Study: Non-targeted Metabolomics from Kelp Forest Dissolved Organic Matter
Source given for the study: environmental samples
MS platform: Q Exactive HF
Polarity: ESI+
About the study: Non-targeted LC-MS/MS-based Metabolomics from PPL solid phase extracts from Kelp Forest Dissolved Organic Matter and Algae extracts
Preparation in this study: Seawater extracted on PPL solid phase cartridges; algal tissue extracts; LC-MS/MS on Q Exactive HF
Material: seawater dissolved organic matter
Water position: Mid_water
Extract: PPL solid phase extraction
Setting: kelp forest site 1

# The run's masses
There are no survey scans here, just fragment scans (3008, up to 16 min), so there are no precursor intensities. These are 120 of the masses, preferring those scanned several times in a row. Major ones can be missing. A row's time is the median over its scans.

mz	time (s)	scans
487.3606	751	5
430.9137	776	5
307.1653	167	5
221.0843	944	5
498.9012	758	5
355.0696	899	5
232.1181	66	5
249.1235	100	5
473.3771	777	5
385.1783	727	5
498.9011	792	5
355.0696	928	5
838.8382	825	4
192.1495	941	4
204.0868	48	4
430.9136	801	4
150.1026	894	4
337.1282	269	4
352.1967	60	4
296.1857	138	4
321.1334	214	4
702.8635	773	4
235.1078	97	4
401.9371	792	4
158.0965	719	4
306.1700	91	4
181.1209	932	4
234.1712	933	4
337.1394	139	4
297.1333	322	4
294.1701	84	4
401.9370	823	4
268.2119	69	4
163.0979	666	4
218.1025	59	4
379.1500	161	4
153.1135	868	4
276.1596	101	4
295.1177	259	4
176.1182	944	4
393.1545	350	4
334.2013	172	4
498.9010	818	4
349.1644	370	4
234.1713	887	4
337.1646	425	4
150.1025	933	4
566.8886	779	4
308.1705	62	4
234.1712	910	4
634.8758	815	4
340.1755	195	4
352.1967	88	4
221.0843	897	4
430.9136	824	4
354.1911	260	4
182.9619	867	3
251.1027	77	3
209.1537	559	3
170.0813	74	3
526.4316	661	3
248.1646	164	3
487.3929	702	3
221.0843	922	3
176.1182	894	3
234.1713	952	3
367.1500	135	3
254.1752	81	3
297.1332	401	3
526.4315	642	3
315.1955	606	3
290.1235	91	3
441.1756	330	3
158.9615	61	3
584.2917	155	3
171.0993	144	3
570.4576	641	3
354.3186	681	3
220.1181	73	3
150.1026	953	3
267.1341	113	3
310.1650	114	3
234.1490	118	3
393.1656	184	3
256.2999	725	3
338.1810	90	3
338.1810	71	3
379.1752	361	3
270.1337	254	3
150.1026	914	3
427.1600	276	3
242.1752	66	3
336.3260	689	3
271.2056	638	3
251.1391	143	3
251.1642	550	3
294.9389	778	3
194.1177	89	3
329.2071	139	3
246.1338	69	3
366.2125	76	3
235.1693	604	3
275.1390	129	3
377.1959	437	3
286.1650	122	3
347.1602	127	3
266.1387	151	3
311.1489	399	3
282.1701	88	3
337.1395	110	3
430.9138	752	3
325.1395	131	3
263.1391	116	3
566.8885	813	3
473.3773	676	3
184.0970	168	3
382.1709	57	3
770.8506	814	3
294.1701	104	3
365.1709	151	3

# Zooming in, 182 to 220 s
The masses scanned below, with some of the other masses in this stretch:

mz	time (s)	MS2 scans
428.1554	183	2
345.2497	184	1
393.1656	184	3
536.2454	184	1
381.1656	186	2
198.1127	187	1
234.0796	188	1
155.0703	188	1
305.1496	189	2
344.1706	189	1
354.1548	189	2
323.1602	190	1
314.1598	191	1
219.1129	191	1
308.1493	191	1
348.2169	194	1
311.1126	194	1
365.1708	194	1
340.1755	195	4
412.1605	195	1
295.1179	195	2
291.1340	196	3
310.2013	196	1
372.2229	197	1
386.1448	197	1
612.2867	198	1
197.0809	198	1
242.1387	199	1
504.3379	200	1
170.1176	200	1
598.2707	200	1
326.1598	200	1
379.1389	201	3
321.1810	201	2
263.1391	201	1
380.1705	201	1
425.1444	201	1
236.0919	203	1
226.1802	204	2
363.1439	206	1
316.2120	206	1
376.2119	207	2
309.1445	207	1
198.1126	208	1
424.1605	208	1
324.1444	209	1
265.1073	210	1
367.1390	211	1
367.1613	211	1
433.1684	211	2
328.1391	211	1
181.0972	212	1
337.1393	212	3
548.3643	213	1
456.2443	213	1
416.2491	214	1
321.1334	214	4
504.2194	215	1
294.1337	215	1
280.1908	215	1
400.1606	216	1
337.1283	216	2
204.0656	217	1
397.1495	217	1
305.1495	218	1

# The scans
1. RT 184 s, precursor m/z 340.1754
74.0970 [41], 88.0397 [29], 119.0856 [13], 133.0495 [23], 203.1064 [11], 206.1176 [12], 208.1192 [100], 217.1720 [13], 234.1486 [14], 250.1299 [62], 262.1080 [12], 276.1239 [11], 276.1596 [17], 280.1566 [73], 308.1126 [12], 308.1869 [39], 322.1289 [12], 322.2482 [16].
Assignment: The ion is C17H26NO6+.
Peak assignments:
- 74.0970: C4H12N+
- 88.0397: C3H6NO2+
- 119.0856: C9H11+
- 133.0495: C5H9O4+
- 203.1064: C13H15O2+
- 206.1176: C12H16NO2+
- 208.1192: C8H18NO5+
- 234.1486: C14H20NO2+
- 250.1299: C10H20NO6+
- 262.1080: C14H16NO4+
- 276.1239: C15H18NO4+
- 276.1596: C16H22NO3+

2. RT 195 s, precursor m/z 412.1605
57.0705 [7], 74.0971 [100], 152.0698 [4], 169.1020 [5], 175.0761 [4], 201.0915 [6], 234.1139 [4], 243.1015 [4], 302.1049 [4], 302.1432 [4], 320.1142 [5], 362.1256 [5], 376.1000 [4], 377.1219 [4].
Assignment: Ion formula probably C19H26NO9+.
Peak assignments:
- 57.0705: C4H9+
- 74.0971: C4H12N+
- 169.1020: C13H13+
- 175.0761: C11H11O2+
- 201.0915: C13H13O2+
- 234.1139: C13H16NO3+
- 243.1015: C15H15O3+
- 320.1142: C16H18NO6+

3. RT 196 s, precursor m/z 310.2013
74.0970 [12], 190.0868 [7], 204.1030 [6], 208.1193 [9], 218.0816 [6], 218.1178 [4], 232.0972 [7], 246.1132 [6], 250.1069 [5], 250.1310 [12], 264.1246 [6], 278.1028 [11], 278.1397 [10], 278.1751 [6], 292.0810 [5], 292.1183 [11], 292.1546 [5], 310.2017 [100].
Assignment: Ion formula probably C17H28NO4+.

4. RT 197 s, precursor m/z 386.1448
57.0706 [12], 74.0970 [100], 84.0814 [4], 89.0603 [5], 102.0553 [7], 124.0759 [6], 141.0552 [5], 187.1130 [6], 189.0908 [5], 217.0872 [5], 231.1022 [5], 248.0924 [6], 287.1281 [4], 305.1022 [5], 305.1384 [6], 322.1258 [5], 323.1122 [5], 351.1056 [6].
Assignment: Ion formula probably C17H24NO9+. A better scan would help confirm this.
Peak assignments:
- 57.0706: C4H9+
- 74.0970: C4H12N+
- 84.0814: C5H10N+
- 89.0603: C4H9O2+
- 102.0553: C4H8NO2+
- 124.0759: C7H10NO+
- 141.0552: C7H9O3+
- 187.1130: C13H15O+
- 189.0908: C12H13O2+
- 217.0872: C13H13O3+
- 231.1022: C14H15O3+
- 248.0924: C13H14NO4+
- 305.1022: C16H17O6+
- 323.1122: C16H19O7+

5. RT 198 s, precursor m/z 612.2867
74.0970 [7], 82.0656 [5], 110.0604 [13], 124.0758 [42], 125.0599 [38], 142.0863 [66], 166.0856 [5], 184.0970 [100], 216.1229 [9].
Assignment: Ion formula probably C26H46NO15+. A better scan would help confirm this.
Peak assignments:
- 74.0970: C4H12N+
- 82.0656: C5H8N+
- 110.0604: C6H8NO+
- 124.0758: C7H10NO+
- 125.0599: C7H9O2+
- 142.0863: C7H12NO2+
- 166.0856: C9H12NO2+
- 184.0970: C9H14NO3+
- 216.1229: C10H18NO4+

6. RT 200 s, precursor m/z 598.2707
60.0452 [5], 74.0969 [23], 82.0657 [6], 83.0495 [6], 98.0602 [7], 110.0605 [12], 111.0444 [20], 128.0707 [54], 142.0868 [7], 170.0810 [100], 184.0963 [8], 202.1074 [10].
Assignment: Ion formula probably C25H44NO15+. Likely class: Organooxygen compounds.
Peak assignments:
- 60.0452: C2H6NO+
- 74.0969: C4H12N+
- 82.0657: C5H8N+
- 83.0495: C5H7O+
- 98.0602: C5H8NO+
- 110.0605: C6H8NO+
- 111.0444: C6H7O2+
- 128.0707: C6H10NO2+
- 142.0868: C7H12NO2+
- 170.0810: C8H12NO3+
- 184.0963: C9H14NO3+
- 202.1074: C9H16NO4+

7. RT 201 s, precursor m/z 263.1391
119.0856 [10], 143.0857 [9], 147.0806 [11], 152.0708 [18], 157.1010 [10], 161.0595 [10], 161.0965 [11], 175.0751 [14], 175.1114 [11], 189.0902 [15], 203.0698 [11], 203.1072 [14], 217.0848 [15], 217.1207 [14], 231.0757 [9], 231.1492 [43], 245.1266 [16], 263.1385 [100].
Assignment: Ion formula probably C14H19N2O3+.
Peak assignments:
- 119.0856: C9H11+
- 143.0857: C11H11+
- 147.0806: C10H11O+
- 152.0708: C8H10NO2+
- 157.1010: C12H13+
- 161.0595: C10H9O2+
- 161.0965: C11H13O+
- 175.0751: C11H11O2+
- 175.1114: C12H15O+
- 203.0698: C12H11O3+
- 203.1072: C13H15O2+
- 263.1385: C14H19N2O3+ (precursor)

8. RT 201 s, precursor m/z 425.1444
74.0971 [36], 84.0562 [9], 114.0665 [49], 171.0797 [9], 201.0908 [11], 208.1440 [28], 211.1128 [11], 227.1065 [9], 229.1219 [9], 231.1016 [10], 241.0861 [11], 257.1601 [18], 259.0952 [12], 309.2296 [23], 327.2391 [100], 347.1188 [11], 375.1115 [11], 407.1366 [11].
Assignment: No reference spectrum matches. Formula: undetermined. Small ions: 114.0665 C4H8N3O+, 84.0562 C3H6N3+.

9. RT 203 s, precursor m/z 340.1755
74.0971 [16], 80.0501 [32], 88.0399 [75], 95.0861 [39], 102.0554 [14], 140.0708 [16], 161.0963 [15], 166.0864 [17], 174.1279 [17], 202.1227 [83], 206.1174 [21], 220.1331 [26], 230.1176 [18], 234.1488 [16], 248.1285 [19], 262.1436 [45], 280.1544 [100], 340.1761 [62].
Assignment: Likely formula C17H25NO6 ([M+H]+, ion C17H26NO6+).
Peak assignments:
- 74.0971: C4H12N+
- 80.0501: C5H6N+
- 88.0399: C3H6NO2+
- 95.0861: C7H11+
- 102.0554: C4H8NO2+
- 140.0708: C7H10NO2+
- 161.0963: C11H13O+
- 166.0864: C9H12NO2+
- 174.1279: C12H16N+
- 202.1227: C13H16NO+
- 206.1174: C12H16NO2+
- 220.1331: C13H18NO2+
- 230.1176: C14H16NO2+
- 234.1488: C14H20NO2+
- 248.1285: C14H18NO3+
- 262.1436: C15H20NO3+
- 280.1544: C15H22NO4+
- 340.1761: C17H26NO6+ (precursor)

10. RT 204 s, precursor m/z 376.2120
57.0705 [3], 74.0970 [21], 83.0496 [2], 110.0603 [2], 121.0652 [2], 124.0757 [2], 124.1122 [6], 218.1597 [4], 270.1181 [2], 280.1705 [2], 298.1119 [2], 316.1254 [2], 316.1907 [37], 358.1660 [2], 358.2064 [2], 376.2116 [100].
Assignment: The ion is C21H30NO5+.
Peak assignments:
- 57.0705: C4H9+
- 74.0970: C4H12N+
- 83.0496: C5H7O+
- 110.0603: C6H8NO+
- 121.0652: C8H9O+
- 124.0757: C7H10NO+
- 124.1122: C8H14N+
- 280.1705: C19H22NO+
- 316.1907: C19H26NO3+
- 376.2116: C21H30NO5+ (precursor)

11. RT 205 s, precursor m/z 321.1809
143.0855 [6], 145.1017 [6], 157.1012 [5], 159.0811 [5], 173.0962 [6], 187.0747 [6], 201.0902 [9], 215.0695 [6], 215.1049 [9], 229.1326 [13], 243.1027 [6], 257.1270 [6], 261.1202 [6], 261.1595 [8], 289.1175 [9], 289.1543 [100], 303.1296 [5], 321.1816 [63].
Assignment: Ion formula probably C17H25N2O4+. This ion alone may not settle the call.
Peak assignments:
- 143.0855: C11H11+
- 145.1017: C11H13+
- 157.1012: C12H13+
- 159.0811: C11H11O+
- 173.0962: C12H13O+
- 187.0747: C12H11O2+
- 243.1027: C15H15O3+
- 261.1595: C15H21N2O2+
- 289.1543: C16H21N2O3+
- 321.1816: C17H25N2O4+ (precursor)

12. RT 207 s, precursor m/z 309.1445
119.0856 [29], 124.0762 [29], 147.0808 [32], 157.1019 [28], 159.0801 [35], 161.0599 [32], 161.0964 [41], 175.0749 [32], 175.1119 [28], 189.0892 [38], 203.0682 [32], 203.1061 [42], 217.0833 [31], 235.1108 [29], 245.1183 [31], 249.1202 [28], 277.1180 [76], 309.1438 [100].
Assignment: The ion is C15H21N2O5+. This ion alone may not settle the call.
Peak assignments:
- 119.0856: C9H11+
- 124.0762: C7H10NO+
- 147.0808: C10H11O+
- 157.1019: C12H13+
- 159.0801: C11H11O+
- 161.0599: C10H9O2+
- 161.0964: C11H13O+
- 175.0749: C11H11O2+
- 175.1119: C12H15O+
- 203.1061: C13H15O2+
- 217.0833: C8H13N2O5+
- 277.1180: C14H17N2O4+
- 309.1438: C15H21N2O5+ (precursor)

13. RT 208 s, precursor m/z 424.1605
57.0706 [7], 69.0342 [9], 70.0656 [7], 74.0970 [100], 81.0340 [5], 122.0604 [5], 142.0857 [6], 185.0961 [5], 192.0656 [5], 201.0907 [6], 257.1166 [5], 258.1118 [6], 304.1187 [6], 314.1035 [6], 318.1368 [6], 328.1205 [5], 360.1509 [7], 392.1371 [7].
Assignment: Ion formula probably C20H26NO9+. This ion alone may not settle the call.
Peak assignments:
- 57.0706: C4H9+
- 69.0342: C4H5O+
- 70.0656: C4H8N+
- 74.0970: C4H12N+
- 81.0340: C5H5O+
- 122.0604: C7H8NO+
- 142.0857: C7H12NO2+
- 185.0961: C13H13O+
- 192.0656: C10H10NO3+
- 201.0907: C13H13O2+
- 304.1187: C16H18NO5+
- 314.1035: C17H16NO5+

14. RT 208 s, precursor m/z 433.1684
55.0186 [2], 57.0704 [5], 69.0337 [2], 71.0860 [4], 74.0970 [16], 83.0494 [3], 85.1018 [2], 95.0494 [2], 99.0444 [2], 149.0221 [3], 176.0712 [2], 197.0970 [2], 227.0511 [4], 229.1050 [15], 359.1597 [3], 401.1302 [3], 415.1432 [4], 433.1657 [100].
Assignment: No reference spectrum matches. Formula: undetermined. Small ions: 99.0444 C5H7O2+, 95.0494 C6H7O+, 85.1018 C6H13+, 83.0494 C5H7O+, 74.0970 C4H12N+, 71.0860 C5H11+, 69.0337 C4H5O+, 57.0704 C4H9+.

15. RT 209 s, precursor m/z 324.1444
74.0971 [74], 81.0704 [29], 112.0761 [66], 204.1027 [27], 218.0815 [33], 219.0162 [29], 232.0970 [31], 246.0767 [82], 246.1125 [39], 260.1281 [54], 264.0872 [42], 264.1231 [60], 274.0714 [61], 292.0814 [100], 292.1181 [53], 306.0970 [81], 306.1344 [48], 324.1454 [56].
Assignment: Likely formula C16H21NO6 ([M+H]+, ion C16H22NO6+).
Peak assignments:
- 74.0971: C4H12N+
- 81.0704: C6H9+
- 112.0761: C6H10NO+
- 204.1027: C12H14NO2+
- 218.0815: C12H12NO3+
- 232.0970: C13H14NO3+
- 246.0767: C13H12NO4+
- 246.1125: C14H16NO3+
- 260.1281: C15H18NO3+
- 264.0872: C13H14NO5+
- 264.1231: C14H18NO4+
- 292.1181: C15H18NO5+
- 306.1344: C16H20NO5+
- 324.1454: C16H22NO6+ (precursor)

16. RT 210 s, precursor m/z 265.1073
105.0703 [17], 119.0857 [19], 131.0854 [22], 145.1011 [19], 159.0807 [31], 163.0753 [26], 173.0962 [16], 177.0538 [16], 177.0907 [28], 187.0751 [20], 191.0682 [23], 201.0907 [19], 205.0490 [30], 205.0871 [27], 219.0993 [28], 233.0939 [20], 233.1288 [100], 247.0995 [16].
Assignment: The ion is C14H17O5+.
Peak assignments:
- 105.0703: C8H9+
- 119.0857: C9H11+
- 131.0854: C10H11+
- 145.1011: C11H13+
- 159.0807: C11H11O+
- 163.0753: C10H11O2+
- 173.0962: C12H13O+
- 177.0907: C11H13O2+
- 187.0751: C12H11O2+
- 201.0907: C13H13O2+
- 205.0490: C11H9O4+
- 205.0871: C12H13O3+

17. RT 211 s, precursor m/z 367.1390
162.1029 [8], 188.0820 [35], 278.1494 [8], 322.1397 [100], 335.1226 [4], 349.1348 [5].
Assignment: The ion is C18H23O8+. A better scan would help confirm this.

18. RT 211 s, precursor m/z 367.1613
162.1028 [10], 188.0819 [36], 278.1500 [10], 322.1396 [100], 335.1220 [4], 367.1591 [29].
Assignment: Ion formula probably C16H23N4O6+.
Peak assignments:
- 162.1028: C9H12N3+
- 188.0819: C10H10N3O+
- 278.1500: C14H20N3O3+
- 322.1396: C15H20N3O5+
- 367.1591: C16H23N4O6+ (precursor)

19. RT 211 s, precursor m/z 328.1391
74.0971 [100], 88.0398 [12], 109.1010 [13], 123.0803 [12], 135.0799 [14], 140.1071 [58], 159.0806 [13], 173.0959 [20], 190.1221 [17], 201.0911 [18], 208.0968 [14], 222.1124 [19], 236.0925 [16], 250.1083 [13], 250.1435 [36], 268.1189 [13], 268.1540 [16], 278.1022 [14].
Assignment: Likely formula C15H21NO7 ([M+H]+, ion C15H22NO7+).
Peak assignments:
- 74.0971: C4H12N+
- 88.0398: C3H6NO2+
- 109.1010: C8H13+
- 123.0803: C8H11O+
- 135.0799: C9H11O+
- 140.1071: C8H14NO+
- 159.0806: C11H11O+
- 173.0959: C12H13O+
- 190.1221: C12H16NO+
- 201.0911: C13H13O2+
- 208.0968: C11H14NO3+
- 222.1124: C12H16NO3+
- 236.0925: C12H14NO4+
- 250.1083: C13H16NO4+
- 250.1435: C14H20NO3+
- 268.1189: C13H18NO5+
- 278.1022: C14H16NO5+

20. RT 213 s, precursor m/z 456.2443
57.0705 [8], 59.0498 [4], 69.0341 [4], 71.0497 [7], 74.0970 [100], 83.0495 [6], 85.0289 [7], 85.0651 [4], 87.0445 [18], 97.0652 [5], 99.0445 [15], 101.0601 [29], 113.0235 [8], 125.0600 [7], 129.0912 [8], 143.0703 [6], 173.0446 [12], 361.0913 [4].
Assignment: Ion formula probably C19H38NO11+.
Peak assignments:
- 57.0705: C4H9+
- 59.0498: C3H7O+
- 69.0341: C4H5O+
- 71.0497: C4H7O+
- 83.0495: C5H7O+
- 85.0289: C4H5O2+
- 85.0651: C5H9O+
- 87.0445: C4H7O2+
- 97.0652: C6H9O+
- 99.0445: C5H7O2+
- 101.0601: C5H9O2+
- 113.0235: C5H5O3+
- 125.0600: C7H9O2+
- 129.0912: C7H13O2+
- 143.0703: C7H11O3+
- 173.0446: C7H9O5+

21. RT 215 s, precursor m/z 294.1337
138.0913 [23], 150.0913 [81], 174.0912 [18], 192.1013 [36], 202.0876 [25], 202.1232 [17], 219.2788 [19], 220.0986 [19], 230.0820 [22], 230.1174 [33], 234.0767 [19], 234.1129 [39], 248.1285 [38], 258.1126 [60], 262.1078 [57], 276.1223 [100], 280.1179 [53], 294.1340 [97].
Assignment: The ion is C15H20NO5+.
Peak assignments:
- 138.0913: C8H12NO+
- 150.0913: C9H12NO+
- 174.0912: C11H12NO+
- 192.1013: C11H14NO2+
- 202.0876: C12H12NO2+
- 202.1232: C13H16NO+
- 230.0820: C13H12NO3+
- 230.1174: C14H16NO2+
- 234.0767: C12H12NO4+
- 234.1129: C13H16NO3+
- 248.1285: C14H18NO3+
- 258.1126: C15H16NO3+
- 262.1078: C14H16NO4+
- 280.1179: C14H18NO5+
- 294.1340: C15H20NO5+ (precursor)

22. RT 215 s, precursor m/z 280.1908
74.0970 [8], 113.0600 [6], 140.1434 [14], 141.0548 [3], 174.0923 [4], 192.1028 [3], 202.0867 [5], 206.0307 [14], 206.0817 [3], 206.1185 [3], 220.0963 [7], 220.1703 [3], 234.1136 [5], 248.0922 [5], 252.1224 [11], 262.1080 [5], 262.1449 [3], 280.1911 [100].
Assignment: Likely formula C16H25NO3 ([M+H]+, ion C16H26NO3+).

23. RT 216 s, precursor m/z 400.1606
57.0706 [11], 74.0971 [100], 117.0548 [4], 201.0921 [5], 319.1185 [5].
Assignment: Ion formula probably C18H26NO9+. A better scan would help confirm this.
Peak assignments:
- 57.0706: C4H9+
- 74.0971: C4H12N+
- 117.0548: C5H9O3+
- 201.0921: C13H13O2+
- 319.1185: C17H19O6+

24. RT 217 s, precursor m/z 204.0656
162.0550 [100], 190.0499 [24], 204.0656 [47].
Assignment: Likely formula C11H9NO3 ([M+H]+, ion C11H10NO3+).
Peak assignments:
- 162.0550: C9H8NO2+
- 190.0499: C10H8NO3+
- 204.0656: C11H10NO3+ (precursor)

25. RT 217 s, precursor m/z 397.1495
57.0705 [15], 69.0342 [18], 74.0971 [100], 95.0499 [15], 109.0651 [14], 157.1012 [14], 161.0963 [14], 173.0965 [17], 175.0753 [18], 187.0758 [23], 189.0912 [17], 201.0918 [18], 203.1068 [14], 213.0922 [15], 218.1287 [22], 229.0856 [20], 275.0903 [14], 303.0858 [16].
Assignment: Ion formula probably C19H25O9+.
Peak assignments:
- 57.0705: C4H9+
- 69.0342: C4H5O+
- 95.0499: C6H7O+
- 109.0651: C7H9O+
- 157.1012: C12H13+
- 161.0963: C11H13O+
- 173.0965: C12H13O+
- 175.0753: C11H11O2+
- 187.0758: C12H11O2+
- 189.0912: C12H13O2+
- 201.0918: C13H13O2+
- 203.1068: C13H15O2+
- 213.0922: C14H13O2+
- 229.0856: C14H13O3+
Structure candidates for C19H24O9 [M+H]+, most likely first:
- CC(=O)OCC12C(C=C(C)C(=O)C1O)OC1C(O)C(OC(C)=O)C2(C)C12CO2: 0.29
- CC1=CC2OC3C(OC(=O)CCC(=O)O)CC(C)(C34CO4)C2(CO)C(O)C1=O: 0.11
- CC(=O)OCC12C(C=C(C)C(=O)C1O)OC1C(OC(C)=O)C(O)C2(C)C12CO2: 0.04
- CC(=O)OC1C(=O)C(C)=CC2OC3C(O)C(OC(C)=O)C(C)(C34CO4)C21CO: 0.04
- none of these: 0.52

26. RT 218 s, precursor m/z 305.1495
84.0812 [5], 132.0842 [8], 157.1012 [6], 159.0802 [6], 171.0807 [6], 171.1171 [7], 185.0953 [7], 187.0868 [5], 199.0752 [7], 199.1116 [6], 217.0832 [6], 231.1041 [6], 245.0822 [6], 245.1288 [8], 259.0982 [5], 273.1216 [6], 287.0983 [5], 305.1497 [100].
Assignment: Ion formula probably C16H21N2O4+. This spectrum alone may not be enough to confirm it.
Peak assignments:
- 84.0812: C5H10N+
- 157.1012: C12H13+
- 159.0802: C11H11O+
- 171.0807: C12H11O+
- 171.1171: C13H15+
- 187.0868: C11H11N2O+
- 199.0752: C13H11O2+
- 199.1116: C14H15O+
- 245.0822: C14H13O4+
- 245.1288: C14H17N2O2+
- 305.1497: C16H21N2O4+ (precursor)
Structure candidates for C16H20N2O4 [M+H]+, most likely first:
- CC(=O)N1CCCC1C(=O)NC(Cc1ccccc1)C(=O)O: 0.12
- CC(=O)NC(Cc1ccccc1)C(=O)N1CCCC1C(=O)O: 0.03
- none of these: 0.85

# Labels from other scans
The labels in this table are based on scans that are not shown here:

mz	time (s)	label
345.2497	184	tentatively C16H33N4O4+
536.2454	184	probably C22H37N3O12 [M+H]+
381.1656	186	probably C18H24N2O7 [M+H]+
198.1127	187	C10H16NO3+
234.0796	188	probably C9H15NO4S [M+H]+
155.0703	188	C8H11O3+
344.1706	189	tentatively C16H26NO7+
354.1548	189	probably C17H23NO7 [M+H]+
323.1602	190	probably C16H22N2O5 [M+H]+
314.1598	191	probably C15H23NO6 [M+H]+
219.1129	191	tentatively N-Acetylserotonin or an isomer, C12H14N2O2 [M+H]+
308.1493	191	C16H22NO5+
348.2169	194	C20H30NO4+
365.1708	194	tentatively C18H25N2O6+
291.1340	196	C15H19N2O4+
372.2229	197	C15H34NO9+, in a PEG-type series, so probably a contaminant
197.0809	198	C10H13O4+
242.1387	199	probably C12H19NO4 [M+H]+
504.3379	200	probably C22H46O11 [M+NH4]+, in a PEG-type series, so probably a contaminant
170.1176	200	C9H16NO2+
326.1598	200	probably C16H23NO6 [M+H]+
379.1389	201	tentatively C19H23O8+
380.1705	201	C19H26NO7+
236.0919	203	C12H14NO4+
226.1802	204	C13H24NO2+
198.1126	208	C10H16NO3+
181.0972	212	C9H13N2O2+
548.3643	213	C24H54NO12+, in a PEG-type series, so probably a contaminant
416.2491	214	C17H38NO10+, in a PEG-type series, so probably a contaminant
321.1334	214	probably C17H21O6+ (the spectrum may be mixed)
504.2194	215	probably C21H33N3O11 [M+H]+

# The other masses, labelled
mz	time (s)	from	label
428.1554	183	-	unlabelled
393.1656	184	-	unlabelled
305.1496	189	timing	probably [M+H-H2O]+ of the molecule that gives 323.1602 (C16H22N2O5)
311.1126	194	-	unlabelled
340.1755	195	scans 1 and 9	probably C17H25NO6 [M+H]+
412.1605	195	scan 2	tentatively C19H26NO9+
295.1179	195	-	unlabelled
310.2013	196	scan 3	tentatively C17H28NO4+
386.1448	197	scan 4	tentatively C17H24NO9+
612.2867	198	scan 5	tentatively C26H46NO15+
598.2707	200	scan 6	tentatively C25H44NO15+
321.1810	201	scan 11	tentatively C17H25N2O4+
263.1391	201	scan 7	tentatively C14H19N2O3+
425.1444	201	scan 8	unlabelled
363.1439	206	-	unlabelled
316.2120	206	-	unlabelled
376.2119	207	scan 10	C21H30NO5+
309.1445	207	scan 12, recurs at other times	probably C15H21N2O5+ (perhaps background, or a peak's tail)
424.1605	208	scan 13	tentatively C20H26NO9+
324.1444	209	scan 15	probably C16H21NO6 [M+H]+
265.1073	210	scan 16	C14H17O5+
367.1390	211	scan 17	probably C18H23O8+
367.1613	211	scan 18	tentatively C16H23N4O6+
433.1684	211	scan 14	unlabelled
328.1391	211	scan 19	probably C15H21NO7 [M+H]+
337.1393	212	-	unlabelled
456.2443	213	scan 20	tentatively C19H38NO11+
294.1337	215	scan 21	C15H20NO5+
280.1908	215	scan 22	probably C16H25NO3 [M+H]+
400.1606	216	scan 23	tentatively C18H26NO9+
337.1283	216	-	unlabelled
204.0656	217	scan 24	probably C11H9NO3 [M+H]+
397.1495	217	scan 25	tentatively C19H25O9+
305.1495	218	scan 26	tentatively C16H21N2O4+

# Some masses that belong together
- At 190 s, 2 masses probably come from one molecule, C16H22N2O5: 323.1602 [M+H]+ and 305.1496 [M+H-H2O]+.